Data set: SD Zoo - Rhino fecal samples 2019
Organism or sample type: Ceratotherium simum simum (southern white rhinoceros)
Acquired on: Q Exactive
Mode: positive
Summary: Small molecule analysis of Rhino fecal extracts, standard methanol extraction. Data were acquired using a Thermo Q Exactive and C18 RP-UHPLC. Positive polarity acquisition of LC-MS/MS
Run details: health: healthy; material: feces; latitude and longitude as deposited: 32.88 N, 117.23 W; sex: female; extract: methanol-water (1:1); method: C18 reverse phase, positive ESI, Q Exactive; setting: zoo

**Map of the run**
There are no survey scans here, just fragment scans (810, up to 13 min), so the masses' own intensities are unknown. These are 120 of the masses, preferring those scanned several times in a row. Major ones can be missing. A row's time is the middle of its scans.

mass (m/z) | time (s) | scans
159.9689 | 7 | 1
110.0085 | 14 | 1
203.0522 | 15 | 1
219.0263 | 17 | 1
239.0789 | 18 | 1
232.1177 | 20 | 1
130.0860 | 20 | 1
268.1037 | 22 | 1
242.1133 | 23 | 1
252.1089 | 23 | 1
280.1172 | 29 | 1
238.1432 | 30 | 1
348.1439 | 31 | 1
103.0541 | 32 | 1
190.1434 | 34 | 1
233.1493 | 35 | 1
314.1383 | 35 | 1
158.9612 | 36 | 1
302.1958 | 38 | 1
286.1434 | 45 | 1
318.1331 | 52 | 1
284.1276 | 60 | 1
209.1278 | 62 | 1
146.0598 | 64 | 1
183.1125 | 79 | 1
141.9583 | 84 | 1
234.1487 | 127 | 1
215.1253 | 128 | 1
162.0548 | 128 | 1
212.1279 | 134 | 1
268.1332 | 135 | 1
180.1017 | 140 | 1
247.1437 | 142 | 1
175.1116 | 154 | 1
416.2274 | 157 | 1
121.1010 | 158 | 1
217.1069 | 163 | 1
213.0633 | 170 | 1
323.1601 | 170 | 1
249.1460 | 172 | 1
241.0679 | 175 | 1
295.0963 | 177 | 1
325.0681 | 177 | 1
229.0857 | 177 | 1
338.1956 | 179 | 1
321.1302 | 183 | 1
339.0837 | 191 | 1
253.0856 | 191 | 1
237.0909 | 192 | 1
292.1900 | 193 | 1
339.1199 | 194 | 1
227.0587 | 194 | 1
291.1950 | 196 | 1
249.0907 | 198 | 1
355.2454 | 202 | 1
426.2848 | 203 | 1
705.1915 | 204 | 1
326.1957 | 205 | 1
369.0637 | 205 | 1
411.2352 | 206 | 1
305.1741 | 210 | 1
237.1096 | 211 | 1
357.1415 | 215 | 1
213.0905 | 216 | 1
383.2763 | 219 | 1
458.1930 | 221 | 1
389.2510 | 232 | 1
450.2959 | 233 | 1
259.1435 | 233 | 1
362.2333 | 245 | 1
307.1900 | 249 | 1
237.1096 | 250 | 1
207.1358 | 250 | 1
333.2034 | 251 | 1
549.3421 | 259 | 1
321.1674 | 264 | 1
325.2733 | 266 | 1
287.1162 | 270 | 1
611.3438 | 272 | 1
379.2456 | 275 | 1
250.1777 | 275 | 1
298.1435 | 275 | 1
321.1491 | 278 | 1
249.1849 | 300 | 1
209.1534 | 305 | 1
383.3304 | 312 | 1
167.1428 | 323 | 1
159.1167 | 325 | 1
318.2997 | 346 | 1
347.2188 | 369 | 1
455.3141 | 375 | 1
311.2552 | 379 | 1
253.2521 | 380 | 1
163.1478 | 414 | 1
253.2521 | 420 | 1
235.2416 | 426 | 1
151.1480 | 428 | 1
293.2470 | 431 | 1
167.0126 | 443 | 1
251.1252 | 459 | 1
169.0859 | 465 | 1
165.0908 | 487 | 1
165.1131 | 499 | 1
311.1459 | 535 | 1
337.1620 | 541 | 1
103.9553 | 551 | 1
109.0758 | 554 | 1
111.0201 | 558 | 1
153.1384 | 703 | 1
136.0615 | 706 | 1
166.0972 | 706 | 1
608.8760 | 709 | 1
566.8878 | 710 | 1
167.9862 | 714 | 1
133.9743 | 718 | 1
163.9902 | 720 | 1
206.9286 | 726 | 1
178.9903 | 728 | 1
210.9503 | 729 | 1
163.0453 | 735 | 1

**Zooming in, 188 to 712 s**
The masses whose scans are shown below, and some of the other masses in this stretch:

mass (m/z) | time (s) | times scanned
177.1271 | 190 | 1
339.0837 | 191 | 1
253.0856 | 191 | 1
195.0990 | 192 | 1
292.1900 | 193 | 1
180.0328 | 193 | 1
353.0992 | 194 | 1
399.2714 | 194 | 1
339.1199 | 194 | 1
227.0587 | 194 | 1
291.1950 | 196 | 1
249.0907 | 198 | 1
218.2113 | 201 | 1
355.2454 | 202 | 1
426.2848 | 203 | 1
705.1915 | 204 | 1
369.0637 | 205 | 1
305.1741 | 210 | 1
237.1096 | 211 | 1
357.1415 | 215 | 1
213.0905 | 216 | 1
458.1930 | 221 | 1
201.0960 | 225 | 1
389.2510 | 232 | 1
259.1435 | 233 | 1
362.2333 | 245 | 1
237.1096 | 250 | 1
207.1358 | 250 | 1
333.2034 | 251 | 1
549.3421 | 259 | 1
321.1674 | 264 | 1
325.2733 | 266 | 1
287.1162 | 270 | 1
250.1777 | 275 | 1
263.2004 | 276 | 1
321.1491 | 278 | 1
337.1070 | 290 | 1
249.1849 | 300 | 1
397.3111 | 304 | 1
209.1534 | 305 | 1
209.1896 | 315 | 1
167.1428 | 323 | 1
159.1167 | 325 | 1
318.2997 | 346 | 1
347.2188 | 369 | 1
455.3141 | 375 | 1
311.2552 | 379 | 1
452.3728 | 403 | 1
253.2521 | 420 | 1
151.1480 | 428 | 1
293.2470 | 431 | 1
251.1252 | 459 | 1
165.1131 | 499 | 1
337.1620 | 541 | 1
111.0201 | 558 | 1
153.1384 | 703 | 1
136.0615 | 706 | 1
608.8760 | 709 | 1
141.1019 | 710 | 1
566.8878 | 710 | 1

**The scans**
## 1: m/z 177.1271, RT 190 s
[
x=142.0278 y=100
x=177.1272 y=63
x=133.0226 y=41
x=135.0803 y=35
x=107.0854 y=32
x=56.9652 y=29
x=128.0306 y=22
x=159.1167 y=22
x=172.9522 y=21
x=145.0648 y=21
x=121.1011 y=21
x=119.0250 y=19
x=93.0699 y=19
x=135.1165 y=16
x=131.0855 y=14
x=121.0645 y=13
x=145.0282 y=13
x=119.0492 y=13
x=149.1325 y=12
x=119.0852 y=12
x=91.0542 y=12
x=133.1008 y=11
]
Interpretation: The ion is C12H17O+.

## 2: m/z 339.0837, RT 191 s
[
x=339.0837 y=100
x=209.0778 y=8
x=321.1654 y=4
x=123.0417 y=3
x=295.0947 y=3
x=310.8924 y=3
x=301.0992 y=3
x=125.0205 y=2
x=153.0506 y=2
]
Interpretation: Best ion formula, uncertain: C17H16NaO6+. A better scan would help confirm this.

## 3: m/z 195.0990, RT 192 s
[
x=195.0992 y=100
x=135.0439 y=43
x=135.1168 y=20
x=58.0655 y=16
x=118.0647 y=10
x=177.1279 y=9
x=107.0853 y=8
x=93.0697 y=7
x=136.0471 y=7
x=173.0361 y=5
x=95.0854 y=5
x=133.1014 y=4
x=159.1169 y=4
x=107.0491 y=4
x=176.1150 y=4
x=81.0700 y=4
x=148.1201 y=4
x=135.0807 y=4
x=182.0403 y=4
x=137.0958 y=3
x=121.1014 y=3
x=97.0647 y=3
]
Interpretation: Best ion formula, uncertain: C9H16NaO3+. The call may need more than this one scan.

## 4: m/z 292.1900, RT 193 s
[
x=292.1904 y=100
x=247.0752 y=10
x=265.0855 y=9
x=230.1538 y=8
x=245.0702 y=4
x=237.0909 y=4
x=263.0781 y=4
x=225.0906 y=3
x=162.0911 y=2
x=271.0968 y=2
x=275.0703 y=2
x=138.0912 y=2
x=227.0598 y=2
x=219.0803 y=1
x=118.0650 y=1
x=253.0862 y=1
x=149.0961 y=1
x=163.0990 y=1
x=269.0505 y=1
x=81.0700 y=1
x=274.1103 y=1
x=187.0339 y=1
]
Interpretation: Small ions: 149.0961 C10H13O+, 138.0912 C8H12NO+, 118.0650 C8H8N+, 81.0700 C6H9+.

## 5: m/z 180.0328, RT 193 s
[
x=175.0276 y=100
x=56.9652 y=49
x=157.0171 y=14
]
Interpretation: Likely calcium adduct ion: CaC7H10NO2+.

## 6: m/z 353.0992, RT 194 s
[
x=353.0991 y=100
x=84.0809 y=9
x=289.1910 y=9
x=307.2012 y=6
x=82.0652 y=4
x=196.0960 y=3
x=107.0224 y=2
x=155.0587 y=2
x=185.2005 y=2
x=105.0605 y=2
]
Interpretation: Small ions: 84.0809 C5H10N+, 82.0652 C5H8N+. Possible markers: 84.0809 (lysine or pipecolate immonium).

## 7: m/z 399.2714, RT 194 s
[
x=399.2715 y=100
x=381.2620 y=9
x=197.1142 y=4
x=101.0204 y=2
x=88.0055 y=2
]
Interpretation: The ion is C20H40NaO6+.

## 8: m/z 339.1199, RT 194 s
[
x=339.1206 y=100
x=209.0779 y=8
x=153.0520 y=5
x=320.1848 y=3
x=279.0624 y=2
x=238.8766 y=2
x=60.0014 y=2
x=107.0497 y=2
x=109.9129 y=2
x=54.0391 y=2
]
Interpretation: Best ion formula, uncertain: C18H20NaO5+. A better scan would help confirm this.
Fragment ions:
  107.0497 C7H7O+
  153.0520 C6H10NaO3+ (loss of C12H10O2)
  209.0779 C9H14NaO4+ (loss of C9H6O)
  279.0624 C15H12NaO4+ (loss of C3H8O)
  339.1206 precursor

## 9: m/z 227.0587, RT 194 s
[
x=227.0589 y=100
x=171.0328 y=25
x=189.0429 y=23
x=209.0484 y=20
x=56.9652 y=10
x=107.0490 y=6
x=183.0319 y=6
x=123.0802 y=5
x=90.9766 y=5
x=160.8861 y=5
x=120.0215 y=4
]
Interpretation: Reads as metal adduct ion. A better scan would help confirm this.

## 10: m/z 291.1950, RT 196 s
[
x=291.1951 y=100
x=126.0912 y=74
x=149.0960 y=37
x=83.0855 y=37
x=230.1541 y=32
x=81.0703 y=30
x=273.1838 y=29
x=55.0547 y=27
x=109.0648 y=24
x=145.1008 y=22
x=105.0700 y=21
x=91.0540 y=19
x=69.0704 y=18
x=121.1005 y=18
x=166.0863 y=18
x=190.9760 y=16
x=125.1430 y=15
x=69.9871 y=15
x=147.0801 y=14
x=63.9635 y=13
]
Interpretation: Best ion formula, uncertain: C18H27O3+.
Possible structures for C18H26O3 [M+H]+ (probability):
  CCC=CCC1C(=O)C=CC1CC(=O)OC1CCCCC1: 0.13
  something else: 0.87
Fragment ions:
  55.0547 C4H7+
  69.0704 C5H9+
  81.0703 C6H9+
  83.0855 C6H11+
  91.0540 C7H7+
  105.0700 C8H9+ (loss of C10H18O3)
  109.0648 C7H9O+ (loss of C11H18O2)
  121.1005 C9H13+ (loss of C9H14O3)
  145.1008 C11H13+ (loss of C7H14O3)
  147.0801 C10H11O+ (loss of C8H16O2)
  149.0960 C10H13O+ (loss of C8H14O2)
  273.1838 C18H25O2+ (loss of H2O)
  291.1951 precursor

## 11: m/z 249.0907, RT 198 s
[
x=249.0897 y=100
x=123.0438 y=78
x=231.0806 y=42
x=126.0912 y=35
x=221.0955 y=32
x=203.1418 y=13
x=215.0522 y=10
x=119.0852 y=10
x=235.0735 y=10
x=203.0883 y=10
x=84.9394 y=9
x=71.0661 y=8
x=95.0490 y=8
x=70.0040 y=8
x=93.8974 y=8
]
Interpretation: Likely formula C17H12O2 ([M+H]+, ion C17H13O2+). A better scan would help confirm this.
Possible structures for C17H12O2 [M+H]+ (probability):
  2,2'-spirobi[3H-indene]-1,1'-dione, O=C1c2ccccc2CC12Cc1ccccc1C2=O: 0.24
  5-phenyl-3-(phenylmethylene)furan-2(3H)-one, O=C1OC(c2ccccc2)=CC1=Cc1ccccc1: 0.12
  3'-methylidenespiro[fluorene-9,5'-oxolane]-2'-one, C=C1CC2(OC1=O)c1ccccc1-c1ccccc12: 0.05
  something else: 0.59
Fragment ions:
  95.0490 C6H7O+ (loss of C11H6O)
  123.0438 C7H7O2+ (loss of C10H6)
  221.0955 C16H13O+ (loss of CO)
  231.0806 C17H11O+ (loss of H2O)
  249.0897 precursor

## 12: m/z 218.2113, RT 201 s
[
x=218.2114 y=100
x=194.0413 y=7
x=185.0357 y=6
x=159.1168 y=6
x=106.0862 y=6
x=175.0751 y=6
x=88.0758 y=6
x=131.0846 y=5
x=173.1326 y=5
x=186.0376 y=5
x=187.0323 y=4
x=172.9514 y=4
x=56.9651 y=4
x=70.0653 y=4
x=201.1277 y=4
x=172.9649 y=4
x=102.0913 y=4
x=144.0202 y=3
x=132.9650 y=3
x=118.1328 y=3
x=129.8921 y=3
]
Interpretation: Best ion formula, uncertain: C12H28NO2+.

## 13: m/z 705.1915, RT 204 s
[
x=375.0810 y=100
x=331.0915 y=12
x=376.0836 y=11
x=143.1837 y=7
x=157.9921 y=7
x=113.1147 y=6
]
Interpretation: Best formula C32H36ClF3O12 as [M+H]+; not identified further.

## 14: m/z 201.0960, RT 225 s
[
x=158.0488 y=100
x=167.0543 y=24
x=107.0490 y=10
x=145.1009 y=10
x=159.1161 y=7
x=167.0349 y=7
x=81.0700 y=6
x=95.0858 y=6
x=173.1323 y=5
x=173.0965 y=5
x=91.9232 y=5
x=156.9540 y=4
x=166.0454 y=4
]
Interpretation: Small ions: 95.0858 C7H11+, 81.0700 C6H9+.

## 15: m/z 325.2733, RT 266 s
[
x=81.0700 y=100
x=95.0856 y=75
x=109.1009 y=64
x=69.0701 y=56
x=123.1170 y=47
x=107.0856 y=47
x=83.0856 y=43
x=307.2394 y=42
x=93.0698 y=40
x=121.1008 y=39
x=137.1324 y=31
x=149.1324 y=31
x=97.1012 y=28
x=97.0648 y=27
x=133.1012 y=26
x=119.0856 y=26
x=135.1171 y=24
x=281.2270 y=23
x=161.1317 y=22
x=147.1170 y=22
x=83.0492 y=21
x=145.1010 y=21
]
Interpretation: The ion is C20H37O3+.
Fragment ions:
  69.0701 C5H9+
  81.0700 C6H9+
  83.0492 C5H7O+
  83.0856 C6H11+
  93.0698 C7H9+
  95.0856 C7H11+
  97.0648 C6H9O+
  97.1012 C7H13+
  107.0856 C8H11+
  109.1009 C8H13+
  119.0856 C9H11+
  121.1008 C9H13+
  123.1170 C9H15+
  133.1012 C10H13+
  135.1171 C10H15+ (loss of C10H22O3)
  137.1324 C10H17+ (loss of C10H20O3)
  145.1010 C11H13+
  147.1170 C11H15+
  149.1324 C11H17+ (loss of C9H20O3)
  161.1317 C12H17+

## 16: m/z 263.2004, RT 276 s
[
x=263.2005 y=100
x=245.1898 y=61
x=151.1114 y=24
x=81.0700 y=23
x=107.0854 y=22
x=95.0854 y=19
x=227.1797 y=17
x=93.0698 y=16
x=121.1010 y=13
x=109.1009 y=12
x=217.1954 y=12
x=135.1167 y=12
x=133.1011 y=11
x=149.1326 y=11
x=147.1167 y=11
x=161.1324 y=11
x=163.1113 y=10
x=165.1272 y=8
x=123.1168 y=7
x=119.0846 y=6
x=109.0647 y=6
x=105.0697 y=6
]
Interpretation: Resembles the [M+H]+ spectrum of 1-methyl-4-(6-methylhept-5-en-2-yl)-2,3-dioxabicyclo[2.2.2]oct-5-ene (CC(C)=CCCC(C)C12C=CC(C)(CC1)OO2, m/z 237.1849); the precursor differs by +C2H2. Formula C17H26O2, [M+H]+. Reads as C2H2 more (two carbons and a double bond). The scaffold is a hypothesis.
Fragment ions:
  81.0700 C6H9+ (loss of C11H18O2)
  93.0698 C7H9+ (loss of C10H18O2)
  95.0854 C7H11+ (loss of C10H16O2)
  105.0697 C8H9+ (loss of C9H18O2)
  107.0854 C8H11+ (loss of C9H16O2)
  109.1009 C8H13+ (loss of C9H14O2)
  119.0846 C9H11+ (loss of C8H16O2)
  121.1010 C9H13+ (loss of C8H14O2)
  123.1168 C9H15+ (loss of C8H12O2)
  133.1011 C10H13+ (loss of C7H14O2)
  135.1167 C10H15+ (loss of C7H12O2)
  147.1167 C11H15+ (loss of C6H12O2)
  149.1326 C11H17+ (loss of C6H10O2)
  151.1114 C10H15O+ (loss of C7H12O)
  161.1324 C12H17+ (loss of C5H10O2)
  163.1113 C11H15O+ (loss of C6H12O)
  165.1272 C11H17O+ (loss of C6H10O)
  217.1954 C16H25+ (loss of CH2O2)
  227.1797 C17H23+ (loss of 2 H2O)
  245.1898 C17H25O+ (loss of H2O)
  263.2005 precursor

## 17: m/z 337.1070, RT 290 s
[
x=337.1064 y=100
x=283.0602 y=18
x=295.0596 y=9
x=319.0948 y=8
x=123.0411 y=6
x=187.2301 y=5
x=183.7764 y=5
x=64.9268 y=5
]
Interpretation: Likely formula C20H16O5 ([M+H]+, ion C20H17O5+).

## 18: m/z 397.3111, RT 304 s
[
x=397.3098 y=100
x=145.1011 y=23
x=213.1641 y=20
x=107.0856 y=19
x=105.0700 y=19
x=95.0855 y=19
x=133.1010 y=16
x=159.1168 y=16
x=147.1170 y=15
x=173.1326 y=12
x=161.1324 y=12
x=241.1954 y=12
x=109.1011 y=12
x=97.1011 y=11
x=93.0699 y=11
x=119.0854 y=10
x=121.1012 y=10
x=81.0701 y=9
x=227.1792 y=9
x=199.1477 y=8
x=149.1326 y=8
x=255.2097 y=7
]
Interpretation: The ion is C27H41O2+. Likely class: Steroids and steroid derivatives.
Fragment ions:
  81.0701 C6H9+
  93.0699 C7H9+
  95.0855 C7H11+
  97.1011 C7H13+
  105.0700 C8H9+
  107.0856 C8H11+
  109.1011 C8H13+
  119.0854 C9H11+
  121.1012 C9H13+
  133.1010 C10H13+
  145.1011 C11H13+
  147.1170 C11H15+
  149.1326 C11H17+
  159.1168 C12H15+
  161.1324 C12H17+
  173.1326 C13H17+
  199.1477 C15H19+ (loss of C12H22O2)
  213.1641 C16H21+ (loss of C11H20O2)
  227.1792 C17H23+ (loss of C10H18O2)
  241.1954 C18H25+ (loss of C9H16O2)
  255.2097 C19H27+ (loss of C8H14O2)
  397.3098 precursor

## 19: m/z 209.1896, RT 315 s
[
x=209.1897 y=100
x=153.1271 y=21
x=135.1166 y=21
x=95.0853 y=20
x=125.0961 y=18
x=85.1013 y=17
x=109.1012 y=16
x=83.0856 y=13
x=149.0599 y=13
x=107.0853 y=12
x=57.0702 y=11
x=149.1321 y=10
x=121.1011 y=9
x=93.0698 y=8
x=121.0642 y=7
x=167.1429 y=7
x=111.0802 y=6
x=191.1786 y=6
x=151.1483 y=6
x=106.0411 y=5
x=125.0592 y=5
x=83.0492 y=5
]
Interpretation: The ion is C14H25O+.
Fragment ions:
  57.0702 C4H9+ (loss of C10H16O)
  83.0492 C5H7O+ (loss of C9H18)
  83.0856 C6H11+ (loss of C8H14O)
  85.1013 C6H13+ (loss of C8H12O)
  93.0698 C7H9+ (loss of C7H16O)
  95.0853 C7H11+ (loss of C7H14O)
  107.0853 C8H11+ (loss of C6H14O)
  109.1012 C8H13+ (loss of C6H12O)
  111.0802 C7H11O+ (loss of C7H14)
  121.1011 C9H13+ (loss of C5H12O)
  125.0961 C8H13O+ (loss of C6H12)
  135.1166 C10H15+ (loss of C4H10O)
  149.1321 C11H17+ (loss of C3H8O)
  151.1483 C11H19+ (loss of C3H6O)
  153.1271 C10H17O+ (loss of C4H8)
  167.1429 C11H19O+ (loss of C3H6)
  191.1786 C14H23+ (loss of H2O)
  209.1897 precursor

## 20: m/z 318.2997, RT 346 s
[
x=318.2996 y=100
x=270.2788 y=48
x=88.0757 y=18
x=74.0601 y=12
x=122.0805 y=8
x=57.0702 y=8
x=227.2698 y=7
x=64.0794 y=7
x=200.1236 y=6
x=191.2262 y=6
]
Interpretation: The ion is C18H40NO3+.
Possible structures for C18H39NO3 [M+H]+ (probability):
  N,N-bis(2-hydroxyethyl)tetradecan-1-amine oxide, CCCCCCCCCCCCCC[N+]([O-])(CCO)CCO: 0.26
  something else: 0.74
Fragment ions:
  57.0702 C4H9+
  74.0601 C3H8NO+
  88.0757 C4H10NO+
  122.0805 C4H12NO3+ (loss of C14H28)
  270.2788 C17H36NO+ (loss of CH4O2)
  318.2996 precursor

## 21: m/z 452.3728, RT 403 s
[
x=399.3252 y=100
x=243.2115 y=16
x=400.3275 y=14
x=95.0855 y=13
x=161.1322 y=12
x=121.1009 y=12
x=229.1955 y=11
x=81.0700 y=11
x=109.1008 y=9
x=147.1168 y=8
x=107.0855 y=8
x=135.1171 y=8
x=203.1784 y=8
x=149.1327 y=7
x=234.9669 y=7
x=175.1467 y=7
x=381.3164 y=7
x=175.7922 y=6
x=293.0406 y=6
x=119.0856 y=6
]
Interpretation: Likely formula C27H46O4 ([M+NH4]+, ion C27H50NO4+).
Possible structures for C27H46O4 [M+NH4]+ (probability):
  3beta,7beta-Dihydroxy-5beta-cholestan-26-oic acid, CC(CCCC(C)C1CCC2C3C(O)CC4CC(O)CCC4(C)C3CCC12C)C(=O)O: 0.29
  3beta,12alpha-Dihydroxy-5beta-cholestan-26-oic acid, CC(CCCC(C)C1CCC2C3CCC4CC(O)CCC4(C)C3CC(O)C12C)C(=O)O: 0.10
  something else: 0.61
Fragment ions:
  81.0700 C6H9+
  95.0855 C7H11+
  107.0855 C8H11+
  109.1008 C8H13+
  119.0856 C9H11+
  121.1009 C9H13+
  135.1171 C10H15+
  147.1168 C11H15+
  149.1327 C11H17+
  161.1322 C12H17+
  203.1784 C15H23+
  229.1955 C17H25+
  243.2115 C18H27+
  399.3252 C27H43O2+ (loss of 2 H2O + NH3)

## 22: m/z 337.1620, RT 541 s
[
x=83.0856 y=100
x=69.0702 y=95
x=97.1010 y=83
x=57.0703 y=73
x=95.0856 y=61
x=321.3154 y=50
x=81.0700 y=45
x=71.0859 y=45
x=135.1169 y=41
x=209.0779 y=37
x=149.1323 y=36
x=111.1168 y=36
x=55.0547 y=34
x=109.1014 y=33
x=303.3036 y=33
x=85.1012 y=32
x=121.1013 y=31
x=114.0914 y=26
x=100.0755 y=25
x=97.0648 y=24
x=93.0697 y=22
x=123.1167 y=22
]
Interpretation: Best ion formula, uncertain: C16H26NaO6+. The call may need more than this one scan.
Fragment ions:
  55.0547 C4H7+
  57.0703 C4H9+
  69.0702 C5H9+
  71.0859 C5H11+
  81.0700 C6H9+
  83.0856 C6H11+
  85.1012 C6H13+
  93.0697 C7H9+
  95.0856 C7H11+
  97.0648 C6H9O+
  97.1010 C7H13+
  109.1014 C8H13+
  111.1168 C8H15+
  121.1013 C9H13+
  123.1167 C9H15+
  135.1169 C10H15+
  149.1323 C11H17+ (loss of C5H9NaO6)
  209.0779 C9H14NaO4+ (loss of C7H12O2)

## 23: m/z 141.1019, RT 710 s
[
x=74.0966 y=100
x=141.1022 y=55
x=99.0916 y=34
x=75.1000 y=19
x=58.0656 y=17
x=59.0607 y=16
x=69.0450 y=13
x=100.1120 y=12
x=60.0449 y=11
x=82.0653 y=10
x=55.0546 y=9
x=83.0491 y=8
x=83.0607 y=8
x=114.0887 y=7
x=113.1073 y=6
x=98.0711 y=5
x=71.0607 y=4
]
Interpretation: Likely formula C7H12N2O ([M+H]+, ion C7H13N2O+).
Fragment ions:
  55.0546 C4H7+ (loss of C3H6N2O)
  58.0656 C3H8N+ (loss of C4H5NO)
  59.0607 C2H7N2+ (loss of C5H6O)
  60.0449 C2H6NO+ (loss of C5H7N)
  69.0450 C3H5N2+ (loss of C4H8O)
  71.0607 C3H7N2+ (loss of C4H6O)
  74.0966 C4H12N+ (loss of C3HNO)
  82.0653 C5H8N+ (loss of C2H5NO)
  83.0491 C5H7O+ (loss of C2H6N2)
  83.0607 C4H7N2+ (loss of C3H6O)
  99.0916 C5H11N2+ (loss of C2H2O)
  113.1073 C6H13N2+ (loss of CO)
  141.1022 precursor

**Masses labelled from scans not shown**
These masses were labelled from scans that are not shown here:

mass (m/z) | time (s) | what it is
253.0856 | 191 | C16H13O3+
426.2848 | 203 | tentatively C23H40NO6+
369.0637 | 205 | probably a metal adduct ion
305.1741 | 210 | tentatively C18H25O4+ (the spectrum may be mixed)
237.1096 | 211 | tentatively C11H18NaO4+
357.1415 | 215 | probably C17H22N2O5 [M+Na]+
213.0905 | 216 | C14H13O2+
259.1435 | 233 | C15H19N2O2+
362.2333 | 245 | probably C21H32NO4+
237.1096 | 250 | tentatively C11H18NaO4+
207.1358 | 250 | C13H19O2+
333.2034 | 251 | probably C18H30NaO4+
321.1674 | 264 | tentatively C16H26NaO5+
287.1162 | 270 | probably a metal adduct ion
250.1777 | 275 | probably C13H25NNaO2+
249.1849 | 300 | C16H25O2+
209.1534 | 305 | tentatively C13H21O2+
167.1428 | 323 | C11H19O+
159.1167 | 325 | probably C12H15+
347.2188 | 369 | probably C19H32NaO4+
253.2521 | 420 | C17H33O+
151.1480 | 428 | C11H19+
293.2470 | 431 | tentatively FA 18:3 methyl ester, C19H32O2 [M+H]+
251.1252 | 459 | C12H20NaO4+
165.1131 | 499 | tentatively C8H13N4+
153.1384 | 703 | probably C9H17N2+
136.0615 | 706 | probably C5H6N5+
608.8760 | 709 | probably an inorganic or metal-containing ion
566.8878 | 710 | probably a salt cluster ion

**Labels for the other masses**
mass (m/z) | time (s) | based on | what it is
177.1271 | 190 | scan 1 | probably C12H17O+
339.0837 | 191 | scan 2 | tentatively C17H16NaO6+
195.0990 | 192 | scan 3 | tentatively C9H16NaO3+
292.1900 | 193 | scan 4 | no label
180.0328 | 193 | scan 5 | probably a calcium adduct ion
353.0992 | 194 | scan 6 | no label
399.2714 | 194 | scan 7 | probably C20H40NaO6+
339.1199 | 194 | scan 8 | tentatively C18H20NaO5+
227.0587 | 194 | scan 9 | probably a metal adduct ion
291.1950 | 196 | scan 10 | tentatively C18H27O3+
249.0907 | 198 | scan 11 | probably C17H12O2 [M+H]+
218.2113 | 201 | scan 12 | tentatively C12H28NO2+
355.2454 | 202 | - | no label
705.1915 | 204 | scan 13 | probably C32H36ClF3O12 [M+H]+
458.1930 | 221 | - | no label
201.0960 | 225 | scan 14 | no label
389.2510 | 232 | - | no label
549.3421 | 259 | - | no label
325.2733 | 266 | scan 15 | C20H37O3+
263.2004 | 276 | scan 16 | probably C17H26O2 [M+H]+
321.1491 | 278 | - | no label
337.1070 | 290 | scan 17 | probably C20H16O5 [M+H]+
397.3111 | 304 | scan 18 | C27H41O2+
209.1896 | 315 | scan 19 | C14H25O+
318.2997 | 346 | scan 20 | C18H40NO3+
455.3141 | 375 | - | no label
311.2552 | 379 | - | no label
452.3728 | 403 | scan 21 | probably C27H46O4 [M+NH4]+
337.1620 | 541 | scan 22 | tentatively C16H26NaO6+
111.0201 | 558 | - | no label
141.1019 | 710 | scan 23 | probably C7H12N2O [M+H]+